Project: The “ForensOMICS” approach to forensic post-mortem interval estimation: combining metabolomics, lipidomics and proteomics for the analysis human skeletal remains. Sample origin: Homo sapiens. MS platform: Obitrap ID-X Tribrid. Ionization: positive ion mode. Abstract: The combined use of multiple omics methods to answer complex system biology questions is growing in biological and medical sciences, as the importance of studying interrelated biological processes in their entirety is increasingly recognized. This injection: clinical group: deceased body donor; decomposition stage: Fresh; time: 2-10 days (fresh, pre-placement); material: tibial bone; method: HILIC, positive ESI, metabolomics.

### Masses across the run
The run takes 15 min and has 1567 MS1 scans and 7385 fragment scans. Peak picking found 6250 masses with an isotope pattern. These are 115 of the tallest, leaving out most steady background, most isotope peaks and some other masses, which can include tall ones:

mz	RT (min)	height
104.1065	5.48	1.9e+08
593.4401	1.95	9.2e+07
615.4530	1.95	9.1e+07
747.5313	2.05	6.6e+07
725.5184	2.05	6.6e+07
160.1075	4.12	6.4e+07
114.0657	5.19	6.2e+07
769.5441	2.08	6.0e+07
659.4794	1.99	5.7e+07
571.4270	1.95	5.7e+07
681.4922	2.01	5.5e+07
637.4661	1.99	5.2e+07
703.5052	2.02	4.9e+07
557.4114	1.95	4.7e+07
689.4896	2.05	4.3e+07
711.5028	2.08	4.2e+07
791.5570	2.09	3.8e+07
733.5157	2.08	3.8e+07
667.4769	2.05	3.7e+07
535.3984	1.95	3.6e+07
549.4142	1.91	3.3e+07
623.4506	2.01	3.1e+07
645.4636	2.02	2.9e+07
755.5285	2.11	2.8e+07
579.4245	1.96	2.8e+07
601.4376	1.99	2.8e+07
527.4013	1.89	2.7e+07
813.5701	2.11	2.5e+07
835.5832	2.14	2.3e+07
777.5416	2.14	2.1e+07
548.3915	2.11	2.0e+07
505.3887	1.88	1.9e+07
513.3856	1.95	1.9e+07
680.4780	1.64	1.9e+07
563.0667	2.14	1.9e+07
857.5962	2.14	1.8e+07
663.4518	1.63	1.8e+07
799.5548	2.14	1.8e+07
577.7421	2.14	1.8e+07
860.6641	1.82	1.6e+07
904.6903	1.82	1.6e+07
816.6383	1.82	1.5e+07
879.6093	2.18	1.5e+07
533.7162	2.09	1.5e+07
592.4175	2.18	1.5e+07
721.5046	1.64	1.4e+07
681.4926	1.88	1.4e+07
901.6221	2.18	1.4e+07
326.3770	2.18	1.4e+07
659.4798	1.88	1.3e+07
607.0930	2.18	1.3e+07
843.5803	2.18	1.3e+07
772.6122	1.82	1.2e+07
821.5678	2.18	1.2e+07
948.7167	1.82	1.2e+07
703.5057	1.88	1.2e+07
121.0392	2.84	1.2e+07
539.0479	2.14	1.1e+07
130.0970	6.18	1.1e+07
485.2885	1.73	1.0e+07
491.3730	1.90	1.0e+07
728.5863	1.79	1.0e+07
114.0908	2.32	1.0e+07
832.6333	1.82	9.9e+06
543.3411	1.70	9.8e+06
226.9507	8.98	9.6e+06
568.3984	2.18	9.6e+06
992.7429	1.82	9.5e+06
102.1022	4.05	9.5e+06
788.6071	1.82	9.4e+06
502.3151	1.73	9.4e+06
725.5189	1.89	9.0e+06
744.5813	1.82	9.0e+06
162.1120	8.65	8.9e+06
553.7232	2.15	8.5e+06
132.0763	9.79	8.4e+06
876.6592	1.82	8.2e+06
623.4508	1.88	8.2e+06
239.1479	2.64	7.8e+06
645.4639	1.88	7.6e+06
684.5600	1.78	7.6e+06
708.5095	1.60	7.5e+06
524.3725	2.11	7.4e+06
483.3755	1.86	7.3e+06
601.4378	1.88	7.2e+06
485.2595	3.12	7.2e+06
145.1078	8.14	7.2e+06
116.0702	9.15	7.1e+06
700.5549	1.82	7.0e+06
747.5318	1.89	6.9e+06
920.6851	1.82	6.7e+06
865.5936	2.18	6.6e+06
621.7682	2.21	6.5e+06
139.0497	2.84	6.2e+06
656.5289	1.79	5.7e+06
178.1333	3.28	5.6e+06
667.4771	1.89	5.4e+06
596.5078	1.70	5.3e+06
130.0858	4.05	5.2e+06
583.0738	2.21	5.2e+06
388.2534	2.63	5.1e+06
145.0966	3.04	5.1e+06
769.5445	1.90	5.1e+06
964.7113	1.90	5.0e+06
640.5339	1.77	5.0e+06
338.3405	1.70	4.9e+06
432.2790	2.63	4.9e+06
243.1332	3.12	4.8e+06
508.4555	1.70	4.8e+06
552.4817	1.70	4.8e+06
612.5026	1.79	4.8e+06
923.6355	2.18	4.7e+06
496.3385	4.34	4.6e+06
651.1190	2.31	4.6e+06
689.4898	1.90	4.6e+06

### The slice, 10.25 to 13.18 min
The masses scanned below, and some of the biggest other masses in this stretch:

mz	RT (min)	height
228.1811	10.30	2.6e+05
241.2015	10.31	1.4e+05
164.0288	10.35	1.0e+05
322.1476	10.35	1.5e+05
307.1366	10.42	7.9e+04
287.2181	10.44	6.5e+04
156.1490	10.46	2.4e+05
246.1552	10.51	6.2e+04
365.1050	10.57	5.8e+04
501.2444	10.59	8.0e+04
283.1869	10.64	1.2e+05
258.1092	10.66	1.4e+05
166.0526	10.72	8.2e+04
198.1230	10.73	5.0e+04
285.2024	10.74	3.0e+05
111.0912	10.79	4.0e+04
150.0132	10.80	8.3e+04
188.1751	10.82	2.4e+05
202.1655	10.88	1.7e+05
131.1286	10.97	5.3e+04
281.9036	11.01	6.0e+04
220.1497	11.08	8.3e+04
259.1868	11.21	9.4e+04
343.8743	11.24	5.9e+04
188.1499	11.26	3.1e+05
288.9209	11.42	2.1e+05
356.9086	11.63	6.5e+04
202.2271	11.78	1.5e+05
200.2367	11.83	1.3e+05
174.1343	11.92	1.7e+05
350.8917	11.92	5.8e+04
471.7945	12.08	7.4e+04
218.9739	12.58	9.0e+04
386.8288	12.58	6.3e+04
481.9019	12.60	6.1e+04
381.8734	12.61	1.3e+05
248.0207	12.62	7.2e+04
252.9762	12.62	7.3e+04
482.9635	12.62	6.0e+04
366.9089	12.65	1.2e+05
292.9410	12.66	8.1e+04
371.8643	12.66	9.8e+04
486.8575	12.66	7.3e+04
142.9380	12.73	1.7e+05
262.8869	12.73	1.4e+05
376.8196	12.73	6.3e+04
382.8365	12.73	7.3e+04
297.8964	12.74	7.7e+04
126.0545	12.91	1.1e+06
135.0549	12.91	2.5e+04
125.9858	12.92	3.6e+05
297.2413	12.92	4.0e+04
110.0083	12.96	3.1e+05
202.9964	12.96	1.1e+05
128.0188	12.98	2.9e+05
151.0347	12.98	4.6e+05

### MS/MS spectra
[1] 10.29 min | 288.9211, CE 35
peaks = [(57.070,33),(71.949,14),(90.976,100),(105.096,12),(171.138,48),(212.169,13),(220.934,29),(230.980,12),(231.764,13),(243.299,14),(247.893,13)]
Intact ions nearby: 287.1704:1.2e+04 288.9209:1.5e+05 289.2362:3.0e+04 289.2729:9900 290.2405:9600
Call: No confident formula. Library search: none.

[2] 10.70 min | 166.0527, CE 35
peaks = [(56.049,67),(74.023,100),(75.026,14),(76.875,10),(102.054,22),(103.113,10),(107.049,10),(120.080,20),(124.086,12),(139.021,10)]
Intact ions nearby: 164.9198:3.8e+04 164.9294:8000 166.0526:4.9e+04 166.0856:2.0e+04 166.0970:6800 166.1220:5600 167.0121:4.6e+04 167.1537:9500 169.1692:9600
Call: C5H11NO3S, [M+H]+: Methionine sulfoxide or an isomer (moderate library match). CS(=O)CCC(N)C(=O)O. (Organic acids and derivatives > Carboxylic acids and derivatives).
Fragment ions:
  m/z 56.049 C3H6N+ (loss of C2H6O3S)
  m/z 74.023 C2H4NO2+ (loss of C3H8OS)
  m/z 102.054 C4H8NO2+ (loss of CH4OS)

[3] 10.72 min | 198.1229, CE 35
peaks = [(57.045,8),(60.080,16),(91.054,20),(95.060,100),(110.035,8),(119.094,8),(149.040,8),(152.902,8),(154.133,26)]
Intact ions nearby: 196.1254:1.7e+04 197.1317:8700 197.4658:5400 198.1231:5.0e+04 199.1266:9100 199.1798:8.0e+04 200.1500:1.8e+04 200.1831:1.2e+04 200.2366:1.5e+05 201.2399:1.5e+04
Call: Composition C9H16N3O2+; not identified further. Confidence 1.00. Class: Carboxylic acids and derivatives.
Fragment ions:
  m/z 57.045 C2H5N2+ (loss of C7H11NO2)
  m/z 60.080 C3H10N+ (loss of C6H6N2O2)
  m/z 91.054 C7H7+ (loss of C2H9N3O2)
  m/z 95.060 C5H7N2+ (loss of C4H9NO2)
  m/z 110.035 C4H4N3O+ (loss of C5H12O)
  m/z 154.133 C8H16N3+ (loss of CO2)

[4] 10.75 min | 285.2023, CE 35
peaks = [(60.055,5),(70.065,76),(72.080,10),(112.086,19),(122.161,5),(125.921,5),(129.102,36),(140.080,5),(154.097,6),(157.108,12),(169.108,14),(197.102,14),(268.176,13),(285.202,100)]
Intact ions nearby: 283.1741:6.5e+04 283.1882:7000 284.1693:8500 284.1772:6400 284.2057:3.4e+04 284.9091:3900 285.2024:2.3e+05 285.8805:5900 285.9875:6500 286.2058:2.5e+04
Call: Ion C12H25N6O2+, likely [M+H]+ of C12H24N6O2; structure open. Confidence 1.00.
Fragment ions:
  m/z 70.065 C4H8N+
  m/z 72.080 C4H10N+
  m/z 112.086 C5H10N3+ (loss of C7H15N3O2)
  m/z 129.102 C6H13N2O+ (loss of C6H12N4O)
  m/z 140.080 C6H10N3O+ (loss of C6H15N3O)
  m/z 154.097 C7H12N3O+ (loss of C5H13N3O)
  m/z 157.108 C6H13N4O+ (loss of C6H12N2O)
  m/z 169.108 C7H13N4O+ (loss of C5H12N2O)
  m/z 197.102 C8H13N4O2+ (loss of C4H12N2)
  m/z 268.176 C12H22N5O2+ (loss of NH3)
  m/z 285.202 C12H25N6O2+ (precursor)
Possible structures for C12H24N6O2 [M+H]+ (probability):
  NC(N)=NCCCC(N)C(=O)NCC(=O)N1CCCC1 (in silico), p=22%
  none of these, p=78%

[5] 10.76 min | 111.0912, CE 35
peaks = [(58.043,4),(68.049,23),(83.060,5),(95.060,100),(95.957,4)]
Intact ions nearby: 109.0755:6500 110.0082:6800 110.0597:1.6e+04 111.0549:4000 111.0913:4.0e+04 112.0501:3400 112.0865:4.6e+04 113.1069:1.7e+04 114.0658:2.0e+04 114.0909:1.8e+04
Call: Composition C6H11N2+; not identified further. Confidence 1.00.
Fragment ions:
  m/z 68.049 C4H6N+ (loss of C2H5N)
  m/z 83.060 C4H7N2+ (loss of C2H4)
  m/z 95.060 C5H7N2+ (loss of CH4)

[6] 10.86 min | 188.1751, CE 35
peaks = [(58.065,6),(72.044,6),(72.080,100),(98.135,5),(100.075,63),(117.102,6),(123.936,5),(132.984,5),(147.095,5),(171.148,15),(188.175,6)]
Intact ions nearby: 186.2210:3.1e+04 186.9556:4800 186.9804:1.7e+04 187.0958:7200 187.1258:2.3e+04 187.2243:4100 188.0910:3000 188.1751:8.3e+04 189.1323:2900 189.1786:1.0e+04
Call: [M+H]+ of C9H21N3O. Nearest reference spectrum N1-Acetylspermidine, CC(=O)NCCCNCCCCN; the fit is partial, so an isomer is as likely.
Fragment ions:
  m/z 58.065 C3H8N+ (loss of C6H14N2O)
  m/z 72.044 C3H6NO+ (loss of C6H16N2)
  m/z 72.080 C4H10N+ (loss of C5H12N2O)
  m/z 100.075 C5H10NO+ (loss of C4H12N2)
  m/z 117.102 C5H13N2O+ (loss of C4H9N)
  m/z 171.148 C9H19N2O+ (loss of NH3)
  m/z 188.175 C9H22N3O+ (precursor)

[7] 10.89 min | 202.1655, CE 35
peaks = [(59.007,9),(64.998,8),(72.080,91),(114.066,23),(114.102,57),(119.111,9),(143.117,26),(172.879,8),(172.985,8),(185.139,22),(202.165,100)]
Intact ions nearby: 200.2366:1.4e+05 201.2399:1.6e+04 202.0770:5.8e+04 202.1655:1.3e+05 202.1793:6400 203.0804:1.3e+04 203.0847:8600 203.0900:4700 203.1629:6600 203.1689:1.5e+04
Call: Ion C8H20N5O+, likely [M+H]+ of C8H19N5O; structure open. Confidence 0.96. Class: Carboxylic acids and derivatives.
Fragment ions:
  m/z 72.080 C4H10N+ (loss of C4H10N4O)
  m/z 114.066 C4H8N3O+ (loss of C4H12N2)
  m/z 114.102 C5H12N3+ (loss of C3H8N2O)
  m/z 143.117 C7H15N2O+ (loss of CH5N3)
  m/z 185.139 C8H17N4O+ (loss of NH3)
  m/z 202.165 C8H20N5O+ (precursor)
Possible structures for C8H19N5O [M+H]+ (probability):
  N=C(N)NCCCCNC(=O)CCN (in silico), p=6%
  2-amino-N-[4-(diaminomethylideneamino)butyl]propanamide, CC(N)C(=O)NCCCCN=C(N)N (in silico), p=4%
  CNCC(=O)NCCCCNC(=N)N (in silico), p=4%
  none of these, p=86%

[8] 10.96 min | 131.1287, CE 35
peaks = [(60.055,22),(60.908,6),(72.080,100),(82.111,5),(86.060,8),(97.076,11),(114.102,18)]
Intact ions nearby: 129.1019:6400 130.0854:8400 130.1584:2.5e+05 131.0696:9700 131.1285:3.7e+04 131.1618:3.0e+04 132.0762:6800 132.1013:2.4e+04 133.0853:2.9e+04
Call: Agmatine, N=C(N)NCCCCN; C5H14N4, [M+H]+. No standard was run. Confidence 0.94. Class: Organonitrogen compounds.
Fragment ions:
  m/z 72.080 C4H10N+ (loss of CH5N3)
  m/z 114.102 C5H12N3+ (loss of NH3)
Possible structures for C5H14N4 [M+H]+ (probability):
  Agmatine, N=C(N)NCCCCN, p=94%
  none of these, p=6%

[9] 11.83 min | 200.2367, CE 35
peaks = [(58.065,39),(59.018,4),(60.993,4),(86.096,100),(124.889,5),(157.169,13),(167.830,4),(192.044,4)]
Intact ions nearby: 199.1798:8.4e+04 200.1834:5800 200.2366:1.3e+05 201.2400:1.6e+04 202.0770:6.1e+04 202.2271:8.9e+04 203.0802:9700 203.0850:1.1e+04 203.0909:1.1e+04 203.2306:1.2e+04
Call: Composition C13H30N+; not identified further. Confidence 1.00. Class: Organonitrogen compounds.
Fragment ions:
  m/z 58.065 C3H8N+ (loss of C10H22)
  m/z 86.096 C5H12N+ (loss of C8H18)
Possible structures for C13H30N [M]+ (probability):
  diethyl-methyl-octylazanium, CCCCCCCC[N+](C)(CC)CC, p=10%
  triethyl(heptyl)azanium, CCCCCCC[N+](CC)(CC)CC, p=4%
  none of these, p=86%

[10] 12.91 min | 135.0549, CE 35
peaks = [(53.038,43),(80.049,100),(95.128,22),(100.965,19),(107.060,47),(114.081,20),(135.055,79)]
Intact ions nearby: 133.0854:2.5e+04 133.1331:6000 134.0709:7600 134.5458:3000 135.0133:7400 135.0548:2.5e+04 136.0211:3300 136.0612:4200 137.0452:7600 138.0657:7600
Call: Composition C7H7N2O+; not identified further. Confidence 1.00.
Fragment ions:
  m/z 53.038 C4H5+ (loss of C3H2N2O)
  m/z 80.049 C5H6N+ (loss of C2HNO)
  m/z 107.060 C6H7N2+ (loss of CO)
  m/z 135.055 C7H7N2O+ (precursor)

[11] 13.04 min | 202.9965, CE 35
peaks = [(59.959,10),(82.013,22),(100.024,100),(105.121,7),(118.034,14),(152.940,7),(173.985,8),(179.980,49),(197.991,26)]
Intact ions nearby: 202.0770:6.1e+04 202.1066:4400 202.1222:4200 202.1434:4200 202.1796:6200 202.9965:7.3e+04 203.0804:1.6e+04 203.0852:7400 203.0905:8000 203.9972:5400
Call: Likely magnesium adduct ion: MgC4H7N2O4S+. Confidence 0.50.

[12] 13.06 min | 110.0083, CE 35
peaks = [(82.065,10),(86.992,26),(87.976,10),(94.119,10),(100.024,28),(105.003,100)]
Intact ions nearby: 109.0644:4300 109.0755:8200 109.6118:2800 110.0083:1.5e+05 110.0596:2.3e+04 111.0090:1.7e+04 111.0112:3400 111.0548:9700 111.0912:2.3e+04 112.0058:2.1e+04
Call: Likely magnesium adduct ion: MgC3H4NO2+. Confidence 0.96.

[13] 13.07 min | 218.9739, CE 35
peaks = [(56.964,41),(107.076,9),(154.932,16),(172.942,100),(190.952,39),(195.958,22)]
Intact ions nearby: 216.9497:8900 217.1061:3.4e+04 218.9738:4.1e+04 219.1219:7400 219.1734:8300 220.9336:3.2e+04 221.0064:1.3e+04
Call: Likely inorganic or metal-containing ion. Confidence 0.80.

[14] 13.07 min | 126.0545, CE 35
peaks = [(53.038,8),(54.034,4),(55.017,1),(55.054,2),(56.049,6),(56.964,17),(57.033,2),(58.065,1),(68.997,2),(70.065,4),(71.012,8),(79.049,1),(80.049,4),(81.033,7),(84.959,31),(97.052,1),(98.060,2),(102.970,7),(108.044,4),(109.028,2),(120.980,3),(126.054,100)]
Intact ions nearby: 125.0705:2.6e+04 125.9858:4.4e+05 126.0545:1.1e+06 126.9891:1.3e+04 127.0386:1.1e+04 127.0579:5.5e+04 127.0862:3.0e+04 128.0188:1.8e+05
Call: Ion C6H8NO2+, likely [M+H]+ of C6H7NO2; structure open.

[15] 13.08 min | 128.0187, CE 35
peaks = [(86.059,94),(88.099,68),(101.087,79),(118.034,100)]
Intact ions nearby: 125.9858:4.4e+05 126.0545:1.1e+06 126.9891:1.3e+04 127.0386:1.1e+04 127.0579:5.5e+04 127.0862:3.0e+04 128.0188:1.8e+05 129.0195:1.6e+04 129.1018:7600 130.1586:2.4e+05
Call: Likely magnesium adduct ion: MgC3H6NO3+. A better scan would help confirm this. Confidence 0.78.

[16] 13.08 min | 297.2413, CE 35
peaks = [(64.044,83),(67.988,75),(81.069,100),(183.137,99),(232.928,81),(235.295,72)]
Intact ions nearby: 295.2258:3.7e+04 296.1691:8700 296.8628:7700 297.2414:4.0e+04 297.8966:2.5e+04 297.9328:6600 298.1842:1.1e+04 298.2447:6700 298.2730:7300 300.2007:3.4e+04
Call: Ion formula probably C18H33O3+. Confidence 0.85.
Fragment ions:
  m/z 67.988 C3O2+•
  m/z 81.069 C6H9+
  m/z 183.137 C11H19O2+ (loss of C7H14O)

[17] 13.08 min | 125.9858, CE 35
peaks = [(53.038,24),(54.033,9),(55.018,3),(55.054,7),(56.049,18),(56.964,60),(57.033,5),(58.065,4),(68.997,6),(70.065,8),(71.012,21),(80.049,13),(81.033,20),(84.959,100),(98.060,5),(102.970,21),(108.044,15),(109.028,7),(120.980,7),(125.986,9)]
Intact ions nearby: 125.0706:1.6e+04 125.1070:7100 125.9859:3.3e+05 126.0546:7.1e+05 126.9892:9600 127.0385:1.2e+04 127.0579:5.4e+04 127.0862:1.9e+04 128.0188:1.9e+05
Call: Likely calcium adduct ion: CaC3H4NO2+. Confidence 0.65. The spectrum may be mixed.

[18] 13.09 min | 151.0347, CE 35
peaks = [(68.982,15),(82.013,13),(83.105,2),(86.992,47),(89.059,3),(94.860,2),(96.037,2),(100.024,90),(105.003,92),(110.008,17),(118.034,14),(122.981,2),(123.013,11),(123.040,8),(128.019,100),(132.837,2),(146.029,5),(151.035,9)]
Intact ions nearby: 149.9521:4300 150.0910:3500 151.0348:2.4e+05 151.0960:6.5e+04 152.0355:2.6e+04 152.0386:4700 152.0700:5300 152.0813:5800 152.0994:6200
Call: Likely magnesium adduct ion: MgC5H7N2O2+. Confidence 0.79.

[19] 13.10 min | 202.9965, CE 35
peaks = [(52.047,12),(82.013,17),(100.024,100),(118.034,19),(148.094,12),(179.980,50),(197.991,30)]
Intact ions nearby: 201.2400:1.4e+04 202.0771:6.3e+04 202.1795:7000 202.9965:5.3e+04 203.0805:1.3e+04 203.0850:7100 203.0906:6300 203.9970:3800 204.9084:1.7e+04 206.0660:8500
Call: Likely magnesium adduct ion: MgC4H7N2O4S+. Confidence 0.50.

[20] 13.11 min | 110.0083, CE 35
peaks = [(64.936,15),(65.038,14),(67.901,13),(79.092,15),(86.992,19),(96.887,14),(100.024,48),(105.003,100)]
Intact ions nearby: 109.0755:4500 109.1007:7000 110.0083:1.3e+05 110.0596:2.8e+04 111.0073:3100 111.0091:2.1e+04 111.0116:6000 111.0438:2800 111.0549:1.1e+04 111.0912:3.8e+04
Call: Likely magnesium adduct ion: MgC3H4NO2+. A better scan would help confirm this. Confidence 0.94.

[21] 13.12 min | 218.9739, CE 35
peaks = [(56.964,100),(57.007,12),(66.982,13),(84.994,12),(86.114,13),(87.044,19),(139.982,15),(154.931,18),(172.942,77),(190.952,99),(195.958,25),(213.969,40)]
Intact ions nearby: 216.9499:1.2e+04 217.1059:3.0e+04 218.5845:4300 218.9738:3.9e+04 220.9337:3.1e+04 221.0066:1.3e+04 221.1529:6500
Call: Likely inorganic or metal-containing ion. Confidence 0.80.

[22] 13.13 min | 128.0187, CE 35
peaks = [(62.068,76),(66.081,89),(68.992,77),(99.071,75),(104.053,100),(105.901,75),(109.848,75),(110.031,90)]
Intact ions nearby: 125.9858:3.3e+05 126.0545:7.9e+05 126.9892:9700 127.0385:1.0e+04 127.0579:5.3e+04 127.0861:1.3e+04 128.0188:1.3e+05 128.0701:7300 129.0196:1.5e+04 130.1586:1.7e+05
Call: Likely magnesium adduct ion: MgC3H6NO3+. A better scan would help confirm this. Confidence 0.77.

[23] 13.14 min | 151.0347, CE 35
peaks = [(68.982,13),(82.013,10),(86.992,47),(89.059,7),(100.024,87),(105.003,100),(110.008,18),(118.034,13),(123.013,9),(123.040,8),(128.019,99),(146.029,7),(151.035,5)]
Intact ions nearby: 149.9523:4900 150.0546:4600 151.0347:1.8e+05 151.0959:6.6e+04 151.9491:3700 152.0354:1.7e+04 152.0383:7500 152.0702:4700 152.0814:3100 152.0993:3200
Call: Likely magnesium adduct ion: MgC5H7N2O2+. Confidence 0.79.

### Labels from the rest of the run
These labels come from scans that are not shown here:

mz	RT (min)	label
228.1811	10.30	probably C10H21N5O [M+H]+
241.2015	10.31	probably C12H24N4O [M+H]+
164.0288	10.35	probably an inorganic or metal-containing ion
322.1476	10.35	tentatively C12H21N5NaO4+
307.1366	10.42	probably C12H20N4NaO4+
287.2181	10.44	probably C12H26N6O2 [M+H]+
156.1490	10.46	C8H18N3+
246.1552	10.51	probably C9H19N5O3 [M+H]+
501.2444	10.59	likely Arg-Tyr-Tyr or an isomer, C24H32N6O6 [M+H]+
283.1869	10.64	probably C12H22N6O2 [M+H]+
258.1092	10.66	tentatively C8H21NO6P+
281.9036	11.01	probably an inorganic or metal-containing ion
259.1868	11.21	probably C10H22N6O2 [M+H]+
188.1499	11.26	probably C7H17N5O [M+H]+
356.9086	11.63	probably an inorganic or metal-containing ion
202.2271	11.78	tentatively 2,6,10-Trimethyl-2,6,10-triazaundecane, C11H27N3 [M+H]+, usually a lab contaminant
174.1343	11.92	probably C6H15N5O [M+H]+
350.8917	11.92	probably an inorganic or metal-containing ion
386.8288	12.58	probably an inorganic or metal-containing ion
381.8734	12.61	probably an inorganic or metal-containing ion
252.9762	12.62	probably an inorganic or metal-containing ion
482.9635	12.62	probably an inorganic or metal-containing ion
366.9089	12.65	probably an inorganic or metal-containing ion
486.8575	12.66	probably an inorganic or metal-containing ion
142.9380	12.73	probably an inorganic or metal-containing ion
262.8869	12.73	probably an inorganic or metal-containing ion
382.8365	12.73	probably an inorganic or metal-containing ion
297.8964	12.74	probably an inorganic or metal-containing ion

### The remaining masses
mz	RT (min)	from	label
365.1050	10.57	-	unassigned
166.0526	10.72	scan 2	tentatively Methionine sulfoxide or an isomer, C5H11NO3S [M+H]+
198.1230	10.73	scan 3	C9H16N3O2+
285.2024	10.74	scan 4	probably C12H24N6O2 [M+H]+
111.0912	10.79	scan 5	C6H11N2+
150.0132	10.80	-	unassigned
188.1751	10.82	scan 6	tentatively N1-Acetylspermidine or an isomer, C9H21N3O [M+H]+
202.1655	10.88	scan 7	probably C8H19N5O [M+H]+
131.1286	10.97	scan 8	Agmatine, C5H14N4 [M+H]+
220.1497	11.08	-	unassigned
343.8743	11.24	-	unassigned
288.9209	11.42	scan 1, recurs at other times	unassigned (perhaps background, or a peak's tail)
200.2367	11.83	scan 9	C13H30N+
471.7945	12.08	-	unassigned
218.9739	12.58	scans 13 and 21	probably an inorganic or metal-containing ion
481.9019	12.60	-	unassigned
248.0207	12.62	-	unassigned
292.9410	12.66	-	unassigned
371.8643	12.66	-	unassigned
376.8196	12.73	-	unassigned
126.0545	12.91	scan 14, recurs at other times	probably C6H7NO2 [M+H]+ (perhaps background, or a peak's tail)
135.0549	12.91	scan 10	C7H7N2O+
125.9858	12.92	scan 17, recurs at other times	probably a calcium adduct ion (perhaps background, or a peak's tail)
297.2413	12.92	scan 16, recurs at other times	tentatively C18H33O3+ (perhaps background, or a peak's tail)
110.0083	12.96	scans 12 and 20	probably a magnesium adduct ion
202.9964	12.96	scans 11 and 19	probably a magnesium adduct ion
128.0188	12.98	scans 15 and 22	probably a magnesium adduct ion
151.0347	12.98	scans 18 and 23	probably a magnesium adduct ion